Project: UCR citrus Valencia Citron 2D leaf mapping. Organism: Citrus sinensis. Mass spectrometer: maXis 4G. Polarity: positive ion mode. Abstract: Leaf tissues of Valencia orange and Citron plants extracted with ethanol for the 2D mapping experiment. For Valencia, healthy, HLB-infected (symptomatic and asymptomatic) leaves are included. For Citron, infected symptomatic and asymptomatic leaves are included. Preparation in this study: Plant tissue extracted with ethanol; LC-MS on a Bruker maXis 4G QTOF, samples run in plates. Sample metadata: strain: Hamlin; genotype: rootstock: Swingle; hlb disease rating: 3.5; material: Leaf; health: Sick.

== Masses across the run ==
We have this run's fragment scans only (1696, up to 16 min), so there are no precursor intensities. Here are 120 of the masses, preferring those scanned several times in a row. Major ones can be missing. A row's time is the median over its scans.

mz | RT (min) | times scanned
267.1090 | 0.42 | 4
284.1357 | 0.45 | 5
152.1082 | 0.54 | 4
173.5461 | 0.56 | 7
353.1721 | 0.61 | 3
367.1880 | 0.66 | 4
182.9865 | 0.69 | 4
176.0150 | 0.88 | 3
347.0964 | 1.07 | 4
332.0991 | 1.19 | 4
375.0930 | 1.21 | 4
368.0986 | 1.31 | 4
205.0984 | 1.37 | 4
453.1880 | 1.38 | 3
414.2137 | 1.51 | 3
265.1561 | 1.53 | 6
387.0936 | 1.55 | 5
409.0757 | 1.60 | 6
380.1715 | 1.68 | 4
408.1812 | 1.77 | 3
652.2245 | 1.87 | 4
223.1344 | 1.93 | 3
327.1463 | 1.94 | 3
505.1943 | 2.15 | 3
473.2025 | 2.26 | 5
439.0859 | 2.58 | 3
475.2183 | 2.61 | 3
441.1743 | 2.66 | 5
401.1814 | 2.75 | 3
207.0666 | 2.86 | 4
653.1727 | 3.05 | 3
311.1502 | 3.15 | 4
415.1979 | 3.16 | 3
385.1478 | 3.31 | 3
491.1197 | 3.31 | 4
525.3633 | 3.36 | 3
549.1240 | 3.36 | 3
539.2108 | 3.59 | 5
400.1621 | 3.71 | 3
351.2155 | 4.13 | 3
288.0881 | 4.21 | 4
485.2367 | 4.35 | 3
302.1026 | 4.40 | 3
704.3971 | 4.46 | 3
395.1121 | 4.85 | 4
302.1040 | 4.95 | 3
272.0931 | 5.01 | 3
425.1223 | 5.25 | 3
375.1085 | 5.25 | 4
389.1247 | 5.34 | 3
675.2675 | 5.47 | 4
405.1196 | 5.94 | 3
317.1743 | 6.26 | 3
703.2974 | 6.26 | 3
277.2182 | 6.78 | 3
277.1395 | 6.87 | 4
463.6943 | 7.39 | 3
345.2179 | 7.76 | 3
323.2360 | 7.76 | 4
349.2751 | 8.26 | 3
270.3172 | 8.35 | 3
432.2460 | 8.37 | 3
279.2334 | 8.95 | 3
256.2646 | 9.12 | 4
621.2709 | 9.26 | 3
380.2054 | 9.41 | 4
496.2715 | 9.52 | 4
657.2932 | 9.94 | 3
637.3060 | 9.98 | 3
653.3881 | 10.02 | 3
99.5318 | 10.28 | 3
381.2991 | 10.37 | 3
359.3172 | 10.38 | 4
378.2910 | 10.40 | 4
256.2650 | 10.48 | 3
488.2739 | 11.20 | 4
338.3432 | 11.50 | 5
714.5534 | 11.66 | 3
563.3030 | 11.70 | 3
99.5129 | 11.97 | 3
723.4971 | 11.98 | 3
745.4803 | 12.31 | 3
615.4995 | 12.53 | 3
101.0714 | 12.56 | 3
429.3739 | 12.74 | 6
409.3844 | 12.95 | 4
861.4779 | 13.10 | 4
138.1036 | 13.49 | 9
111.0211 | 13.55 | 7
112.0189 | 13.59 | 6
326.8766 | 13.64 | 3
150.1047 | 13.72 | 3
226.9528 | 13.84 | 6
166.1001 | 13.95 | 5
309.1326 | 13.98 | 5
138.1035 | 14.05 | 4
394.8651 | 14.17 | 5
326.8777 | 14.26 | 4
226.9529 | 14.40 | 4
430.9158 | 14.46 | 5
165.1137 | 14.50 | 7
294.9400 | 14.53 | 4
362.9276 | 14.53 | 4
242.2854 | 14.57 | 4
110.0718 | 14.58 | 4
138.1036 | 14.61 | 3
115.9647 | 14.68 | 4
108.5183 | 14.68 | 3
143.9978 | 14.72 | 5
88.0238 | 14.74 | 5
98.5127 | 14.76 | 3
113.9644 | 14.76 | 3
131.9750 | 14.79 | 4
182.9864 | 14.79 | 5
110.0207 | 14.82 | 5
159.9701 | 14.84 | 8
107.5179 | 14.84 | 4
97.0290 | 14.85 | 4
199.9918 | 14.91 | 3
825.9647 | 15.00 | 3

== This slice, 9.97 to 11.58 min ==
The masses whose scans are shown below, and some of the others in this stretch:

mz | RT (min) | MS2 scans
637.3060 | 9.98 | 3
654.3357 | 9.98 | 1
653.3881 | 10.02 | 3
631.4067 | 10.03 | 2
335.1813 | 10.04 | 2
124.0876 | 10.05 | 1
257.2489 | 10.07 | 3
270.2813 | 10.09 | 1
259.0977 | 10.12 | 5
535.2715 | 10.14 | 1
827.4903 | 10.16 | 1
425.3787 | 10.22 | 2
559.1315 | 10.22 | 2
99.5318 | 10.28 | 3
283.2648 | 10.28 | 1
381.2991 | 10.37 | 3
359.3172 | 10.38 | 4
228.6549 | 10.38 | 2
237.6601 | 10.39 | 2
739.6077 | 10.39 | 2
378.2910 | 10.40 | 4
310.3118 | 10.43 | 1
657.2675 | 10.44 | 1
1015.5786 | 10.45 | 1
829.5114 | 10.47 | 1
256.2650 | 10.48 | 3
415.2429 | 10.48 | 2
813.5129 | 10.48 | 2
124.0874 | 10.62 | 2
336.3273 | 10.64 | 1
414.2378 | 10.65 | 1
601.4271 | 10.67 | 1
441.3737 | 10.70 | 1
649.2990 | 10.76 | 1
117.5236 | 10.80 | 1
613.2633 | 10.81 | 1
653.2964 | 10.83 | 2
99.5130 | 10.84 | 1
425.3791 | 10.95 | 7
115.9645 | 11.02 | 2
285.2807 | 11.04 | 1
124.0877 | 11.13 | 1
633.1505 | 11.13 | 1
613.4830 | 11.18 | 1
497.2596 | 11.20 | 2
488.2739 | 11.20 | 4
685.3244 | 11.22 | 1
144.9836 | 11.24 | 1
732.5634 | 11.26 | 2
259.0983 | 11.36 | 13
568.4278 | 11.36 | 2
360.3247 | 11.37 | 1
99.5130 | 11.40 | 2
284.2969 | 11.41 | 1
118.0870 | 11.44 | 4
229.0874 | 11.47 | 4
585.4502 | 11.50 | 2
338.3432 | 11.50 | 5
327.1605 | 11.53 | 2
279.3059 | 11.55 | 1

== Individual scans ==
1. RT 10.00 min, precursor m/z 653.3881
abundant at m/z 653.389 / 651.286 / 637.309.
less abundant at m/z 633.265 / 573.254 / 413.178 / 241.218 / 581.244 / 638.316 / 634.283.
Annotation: Ion formula C33H58NaO11+; adduct and structure open. This scan alone may not settle the call.

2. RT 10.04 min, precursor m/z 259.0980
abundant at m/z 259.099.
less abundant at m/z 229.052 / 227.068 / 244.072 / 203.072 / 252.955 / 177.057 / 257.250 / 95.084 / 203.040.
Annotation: Not annotated.

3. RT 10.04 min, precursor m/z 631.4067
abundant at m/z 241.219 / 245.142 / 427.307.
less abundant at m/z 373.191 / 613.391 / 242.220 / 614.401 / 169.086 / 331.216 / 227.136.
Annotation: Ion formula C33H59O11+; adduct and structure open. Another ion of the same compound would help confirm this.

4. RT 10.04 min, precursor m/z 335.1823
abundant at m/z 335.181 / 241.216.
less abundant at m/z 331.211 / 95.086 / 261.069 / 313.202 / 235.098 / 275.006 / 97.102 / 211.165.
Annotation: Ion formula probably C14H27N2O7+. The call may need more than this one scan.

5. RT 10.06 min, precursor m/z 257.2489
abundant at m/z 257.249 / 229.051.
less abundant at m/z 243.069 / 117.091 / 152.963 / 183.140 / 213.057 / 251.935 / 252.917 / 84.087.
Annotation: Ion formula probably C16H33O2+. This scan alone may not settle the call.

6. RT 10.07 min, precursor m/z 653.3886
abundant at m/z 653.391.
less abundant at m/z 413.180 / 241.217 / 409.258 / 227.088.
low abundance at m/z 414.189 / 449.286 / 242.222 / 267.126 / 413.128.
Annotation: C33H58NaO11+; most likely C33H58O11 as [M+Na]+. No structure assigned. Confidence 0.87.
Fragment ions:
  653.391: precursor
  241.217: C15H29O2+
  227.088: C9H16NaO5+

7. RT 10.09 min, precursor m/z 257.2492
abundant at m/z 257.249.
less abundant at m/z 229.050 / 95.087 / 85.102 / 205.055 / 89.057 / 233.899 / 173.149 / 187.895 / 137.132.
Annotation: Ion formula probably C16H33O2+. This scan alone may not settle the call.

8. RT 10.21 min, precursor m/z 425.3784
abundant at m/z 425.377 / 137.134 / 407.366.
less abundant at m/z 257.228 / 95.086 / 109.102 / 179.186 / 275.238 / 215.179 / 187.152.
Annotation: Ion formula C30H49O+; adduct and structure open. Confidence 0.93.
Fragment ions:
  425.377: precursor
  407.366: C30H47+ (H2O lost)
  275.238: C19H31O+
  257.228: C19H29+
  215.179: C16H23+
  137.134: C10H17+
  109.102: C8H13+
  95.086: C7H11+

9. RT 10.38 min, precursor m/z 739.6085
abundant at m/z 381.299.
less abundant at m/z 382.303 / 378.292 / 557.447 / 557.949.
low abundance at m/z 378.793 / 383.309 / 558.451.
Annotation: Ion formula C42H84NaO8+; adduct and structure open. Confidence 0.97.

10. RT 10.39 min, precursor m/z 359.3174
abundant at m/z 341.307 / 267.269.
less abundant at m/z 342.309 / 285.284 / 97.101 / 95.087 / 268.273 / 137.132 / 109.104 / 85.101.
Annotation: Ion formula C21H43O4+; adduct and structure open. Confidence 1.00. Likely class: Glycerolipids.
Fragment ions:
  341.307: C21H41O3+ (H2O lost)
  267.269: C18H35O+ (C3H8O3 lost)
  137.132: C10H17+
  97.101: C7H13+
  95.087: C7H11+
  85.101: C6H13+

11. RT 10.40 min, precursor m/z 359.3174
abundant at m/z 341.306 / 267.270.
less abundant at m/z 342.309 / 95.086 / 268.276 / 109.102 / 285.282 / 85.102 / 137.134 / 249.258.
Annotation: Ion formula C21H43O4+; adduct and structure open. Confidence 1.00.
Fragment ions:
  341.306: C21H41O3+ (H2O lost)
  267.270: C18H35O+ (C3H8O3 lost)
  249.258: C18H33+
  109.102: C8H13+
  95.086: C7H11+
  85.102: C6H13+

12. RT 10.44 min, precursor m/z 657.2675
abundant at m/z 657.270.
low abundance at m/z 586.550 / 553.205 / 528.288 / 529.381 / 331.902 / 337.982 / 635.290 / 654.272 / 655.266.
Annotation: Ion formula C37H38N4NaO6+; adduct and structure open. Another ion of the same compound would help confirm this.

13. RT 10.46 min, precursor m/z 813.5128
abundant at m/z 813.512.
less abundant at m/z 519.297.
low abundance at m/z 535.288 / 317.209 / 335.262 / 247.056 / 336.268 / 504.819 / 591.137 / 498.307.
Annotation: Unassigned.

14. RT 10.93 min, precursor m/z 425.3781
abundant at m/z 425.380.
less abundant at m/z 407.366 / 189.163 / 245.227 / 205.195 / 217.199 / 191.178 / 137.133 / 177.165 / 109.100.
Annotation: Ion formula C30H49O+; adduct and structure open. Confidence 0.99.
Fragment ions:
  425.380: precursor
  407.366: C30H47+ (H2O lost)
  245.227: C18H29+
  205.195: C15H25+
  191.178: C14H23+
  189.163: C14H21+
  177.165: C13H21+
  137.133: C10H17+
  109.100: C8H13+

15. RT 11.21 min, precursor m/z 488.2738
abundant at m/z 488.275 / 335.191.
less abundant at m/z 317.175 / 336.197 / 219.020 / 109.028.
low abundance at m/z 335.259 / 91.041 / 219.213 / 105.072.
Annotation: Not annotated.

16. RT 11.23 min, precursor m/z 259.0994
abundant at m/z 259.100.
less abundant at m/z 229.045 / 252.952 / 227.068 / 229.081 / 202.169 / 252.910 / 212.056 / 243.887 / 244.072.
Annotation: Unassigned.

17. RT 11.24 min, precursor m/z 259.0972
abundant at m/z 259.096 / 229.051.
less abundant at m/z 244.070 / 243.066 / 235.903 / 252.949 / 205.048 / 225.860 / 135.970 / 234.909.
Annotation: Ion formula probably C15H15O4+.

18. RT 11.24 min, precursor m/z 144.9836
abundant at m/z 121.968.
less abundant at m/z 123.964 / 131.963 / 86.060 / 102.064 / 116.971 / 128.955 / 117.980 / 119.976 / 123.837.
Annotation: Likely inorganic or metal-containing ion. This scan alone may not settle the call. Confidence 0.65.

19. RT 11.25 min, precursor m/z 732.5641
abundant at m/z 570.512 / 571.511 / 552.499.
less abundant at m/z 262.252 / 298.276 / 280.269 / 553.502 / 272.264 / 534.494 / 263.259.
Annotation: C40H78NO10+; most likely C40H77NO10 as [M+H]+. No structure assigned. Confidence 0.95.
Fragment ions:
  571.511: C38H67O3+
  570.512: C34H68NO5+
  552.499: C34H66NO4+
  298.276: C18H36NO2+
  262.252: C18H32N+

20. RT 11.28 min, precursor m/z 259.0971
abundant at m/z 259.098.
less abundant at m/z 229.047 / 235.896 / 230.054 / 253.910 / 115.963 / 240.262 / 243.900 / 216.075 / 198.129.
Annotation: Ion formula C15H15O4+; adduct and structure open. This scan alone may not settle the call.

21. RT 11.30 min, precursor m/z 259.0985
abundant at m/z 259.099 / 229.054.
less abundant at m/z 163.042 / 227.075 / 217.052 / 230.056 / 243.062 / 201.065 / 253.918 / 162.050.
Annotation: Ion formula C15H15O4+; adduct and structure open. This scan alone may not settle the call.

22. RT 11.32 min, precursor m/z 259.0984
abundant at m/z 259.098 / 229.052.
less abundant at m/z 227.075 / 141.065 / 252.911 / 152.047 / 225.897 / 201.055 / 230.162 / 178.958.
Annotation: Ion formula C15H15O4+; adduct and structure open. This scan alone may not settle the call. Much of the strong signal is not assigned to this ion.

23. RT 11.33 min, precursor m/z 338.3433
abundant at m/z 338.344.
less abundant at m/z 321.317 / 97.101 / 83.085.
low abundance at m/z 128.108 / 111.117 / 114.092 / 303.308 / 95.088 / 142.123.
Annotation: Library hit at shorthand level: FA 22:1 amide | C22H43NO | [M+H]+. The chain is known only by its carbons and double bonds. Belongs to fatty acid amide.
Fragment ions:
  338.344: precursor
  321.317: C22H41O+ (NH3 lost)
  142.123: C8H16NO+
  128.108: C7H14NO+
  114.092: C6H12NO+
  111.117: C8H15+
  97.101: C7H13+
  83.085: C6H11+

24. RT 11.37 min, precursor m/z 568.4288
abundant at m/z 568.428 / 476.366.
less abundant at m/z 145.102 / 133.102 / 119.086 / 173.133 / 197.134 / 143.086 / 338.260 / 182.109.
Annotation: Fragments with one fitting formula: 173.133 C13H17+, 145.102 C11H13+, 143.086 C11H11+, 133.102 C10H13+, 119.086 C9H11+.

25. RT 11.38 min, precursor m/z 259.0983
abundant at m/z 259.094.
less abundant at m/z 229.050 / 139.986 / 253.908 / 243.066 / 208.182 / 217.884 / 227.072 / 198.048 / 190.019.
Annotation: Ion formula C15H15O4+; adduct and structure open. This scan alone may not settle the call.

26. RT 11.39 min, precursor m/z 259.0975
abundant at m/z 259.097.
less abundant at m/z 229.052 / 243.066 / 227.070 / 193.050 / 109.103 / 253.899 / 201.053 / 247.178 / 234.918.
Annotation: Ion formula probably C15H15O4+.

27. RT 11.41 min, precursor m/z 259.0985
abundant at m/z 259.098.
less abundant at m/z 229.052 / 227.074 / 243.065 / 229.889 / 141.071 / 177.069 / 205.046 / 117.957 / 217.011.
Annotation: Ion formula C15H15O4+; adduct and structure open. This scan alone may not settle the call.

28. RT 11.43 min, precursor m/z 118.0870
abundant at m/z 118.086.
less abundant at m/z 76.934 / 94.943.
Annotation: Ion formula probably C5H12NO2+.

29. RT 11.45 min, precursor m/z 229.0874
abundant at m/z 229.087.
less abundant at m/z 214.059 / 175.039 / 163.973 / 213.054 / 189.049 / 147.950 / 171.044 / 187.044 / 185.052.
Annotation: Ion formula C14H13O3+; adduct and structure open. This scan alone may not settle the call.

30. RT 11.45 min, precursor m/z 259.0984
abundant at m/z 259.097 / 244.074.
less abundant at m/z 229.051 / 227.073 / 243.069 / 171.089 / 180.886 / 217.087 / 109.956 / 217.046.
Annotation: Ion formula C15H15O4+; adduct and structure open. This scan alone may not settle the call.

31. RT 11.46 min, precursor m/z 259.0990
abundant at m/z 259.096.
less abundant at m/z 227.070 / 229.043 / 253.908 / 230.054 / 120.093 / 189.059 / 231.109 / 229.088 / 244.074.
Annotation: Ion formula C15H15O4+; adduct and structure open. This scan alone may not settle the call.

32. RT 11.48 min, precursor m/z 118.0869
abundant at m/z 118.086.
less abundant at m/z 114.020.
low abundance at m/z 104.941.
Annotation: Ion formula C5H12NO2+; adduct and structure open. This scan alone may not settle the call.

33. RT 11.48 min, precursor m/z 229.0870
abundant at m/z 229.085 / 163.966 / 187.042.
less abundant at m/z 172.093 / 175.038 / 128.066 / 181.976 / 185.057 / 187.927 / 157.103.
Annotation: Ion formula C14H13O3+; adduct and structure open. This scan alone may not settle the call.

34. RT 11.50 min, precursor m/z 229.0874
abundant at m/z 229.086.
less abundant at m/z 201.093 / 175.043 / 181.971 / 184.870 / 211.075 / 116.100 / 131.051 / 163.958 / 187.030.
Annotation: Ion formula C14H13O3+; adduct and structure open. This scan alone may not settle the call.

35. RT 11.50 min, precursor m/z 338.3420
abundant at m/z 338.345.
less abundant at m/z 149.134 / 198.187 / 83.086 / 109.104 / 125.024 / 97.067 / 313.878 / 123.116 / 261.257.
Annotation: Ion formula probably C22H44NO+.

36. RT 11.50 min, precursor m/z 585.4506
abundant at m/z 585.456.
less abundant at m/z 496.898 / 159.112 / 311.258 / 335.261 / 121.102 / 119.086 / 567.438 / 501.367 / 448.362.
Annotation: Ion formula probably C37H61O5+.

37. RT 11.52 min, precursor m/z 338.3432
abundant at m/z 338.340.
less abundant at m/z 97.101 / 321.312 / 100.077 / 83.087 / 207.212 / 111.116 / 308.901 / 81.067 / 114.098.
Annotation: Ion formula probably C22H44NO+.

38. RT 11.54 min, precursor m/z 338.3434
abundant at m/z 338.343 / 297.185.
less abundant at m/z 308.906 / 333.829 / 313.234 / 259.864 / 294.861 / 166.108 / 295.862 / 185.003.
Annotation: Ion formula probably C22H44NO+. This scan alone may not settle the call.

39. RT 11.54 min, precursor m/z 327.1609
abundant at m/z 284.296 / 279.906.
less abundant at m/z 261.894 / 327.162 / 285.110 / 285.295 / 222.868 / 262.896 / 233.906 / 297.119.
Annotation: Ion formula probably C20H23O4+. This scan alone may not settle the call. Much of the strong signal is not assigned to this ion.

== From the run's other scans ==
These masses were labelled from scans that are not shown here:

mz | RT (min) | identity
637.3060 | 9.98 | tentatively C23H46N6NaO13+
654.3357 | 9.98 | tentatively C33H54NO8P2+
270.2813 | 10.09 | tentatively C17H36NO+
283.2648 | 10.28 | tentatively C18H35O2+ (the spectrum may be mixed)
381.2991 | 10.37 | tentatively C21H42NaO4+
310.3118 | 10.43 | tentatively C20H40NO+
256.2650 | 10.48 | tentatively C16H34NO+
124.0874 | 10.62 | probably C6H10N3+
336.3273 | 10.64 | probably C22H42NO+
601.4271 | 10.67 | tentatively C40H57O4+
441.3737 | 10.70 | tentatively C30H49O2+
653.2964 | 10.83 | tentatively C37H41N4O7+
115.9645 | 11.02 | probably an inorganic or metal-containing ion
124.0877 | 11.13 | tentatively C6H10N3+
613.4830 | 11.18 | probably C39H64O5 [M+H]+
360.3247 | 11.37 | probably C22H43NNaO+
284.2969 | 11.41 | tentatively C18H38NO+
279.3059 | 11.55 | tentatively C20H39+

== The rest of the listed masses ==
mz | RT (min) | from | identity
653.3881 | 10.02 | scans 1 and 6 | probably C33H58O11 [M+Na]+
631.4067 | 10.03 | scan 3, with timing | probably [M+H]+ of the molecule that gives 653.3881 (C33H58O11)
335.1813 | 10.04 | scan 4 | tentatively C14H27N2O7+
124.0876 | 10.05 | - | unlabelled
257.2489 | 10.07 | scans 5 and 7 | tentatively C16H33O2+
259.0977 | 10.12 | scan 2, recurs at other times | unlabelled (perhaps background, or a peak's tail)
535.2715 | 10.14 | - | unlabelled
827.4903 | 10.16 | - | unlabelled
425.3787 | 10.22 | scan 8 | C30H49O+
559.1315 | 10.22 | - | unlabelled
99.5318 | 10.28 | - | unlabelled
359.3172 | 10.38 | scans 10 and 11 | C21H43O4+
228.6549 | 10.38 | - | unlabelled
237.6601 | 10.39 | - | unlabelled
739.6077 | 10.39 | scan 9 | C42H84NaO8+
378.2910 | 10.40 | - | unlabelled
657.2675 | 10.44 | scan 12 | probably C37H38N4NaO6+
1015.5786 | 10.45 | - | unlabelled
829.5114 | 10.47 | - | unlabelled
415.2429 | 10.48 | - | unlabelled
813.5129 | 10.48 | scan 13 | unlabelled
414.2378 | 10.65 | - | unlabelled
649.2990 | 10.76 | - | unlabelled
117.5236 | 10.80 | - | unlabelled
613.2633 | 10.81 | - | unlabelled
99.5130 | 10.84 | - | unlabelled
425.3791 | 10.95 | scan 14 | C30H49O+
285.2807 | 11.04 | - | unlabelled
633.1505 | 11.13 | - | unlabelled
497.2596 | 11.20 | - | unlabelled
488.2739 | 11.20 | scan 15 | unlabelled
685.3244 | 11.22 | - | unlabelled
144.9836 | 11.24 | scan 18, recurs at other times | probably an inorganic or metal-containing ion (perhaps background, or a peak's tail)
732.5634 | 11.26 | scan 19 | probably C40H77NO10 [M+H]+
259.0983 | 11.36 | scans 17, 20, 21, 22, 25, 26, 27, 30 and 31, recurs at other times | tentatively C15H15O4+ (perhaps background, or a peak's tail)
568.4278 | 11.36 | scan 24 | unlabelled
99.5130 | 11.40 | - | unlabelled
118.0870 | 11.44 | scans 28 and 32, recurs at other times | tentatively C5H12NO2+ (perhaps background, or a peak's tail)
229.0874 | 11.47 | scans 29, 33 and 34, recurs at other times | probably C14H13O3+ (perhaps background, or a peak's tail)
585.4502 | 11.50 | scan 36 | tentatively C37H61O5+
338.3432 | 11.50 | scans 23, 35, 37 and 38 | putatively FA 22:1 amide, C22H43NO [M+H]+, usually a lab contaminant
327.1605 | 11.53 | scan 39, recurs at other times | tentatively C20H23O4+ (the spectrum may be mixed) (perhaps background, or a peak's tail)

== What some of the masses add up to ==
- At 10.02 min, 2 masses probably come from one molecule, C33H58O11: 653.3881 [M+Na]+ and 631.4067 [M+H]+.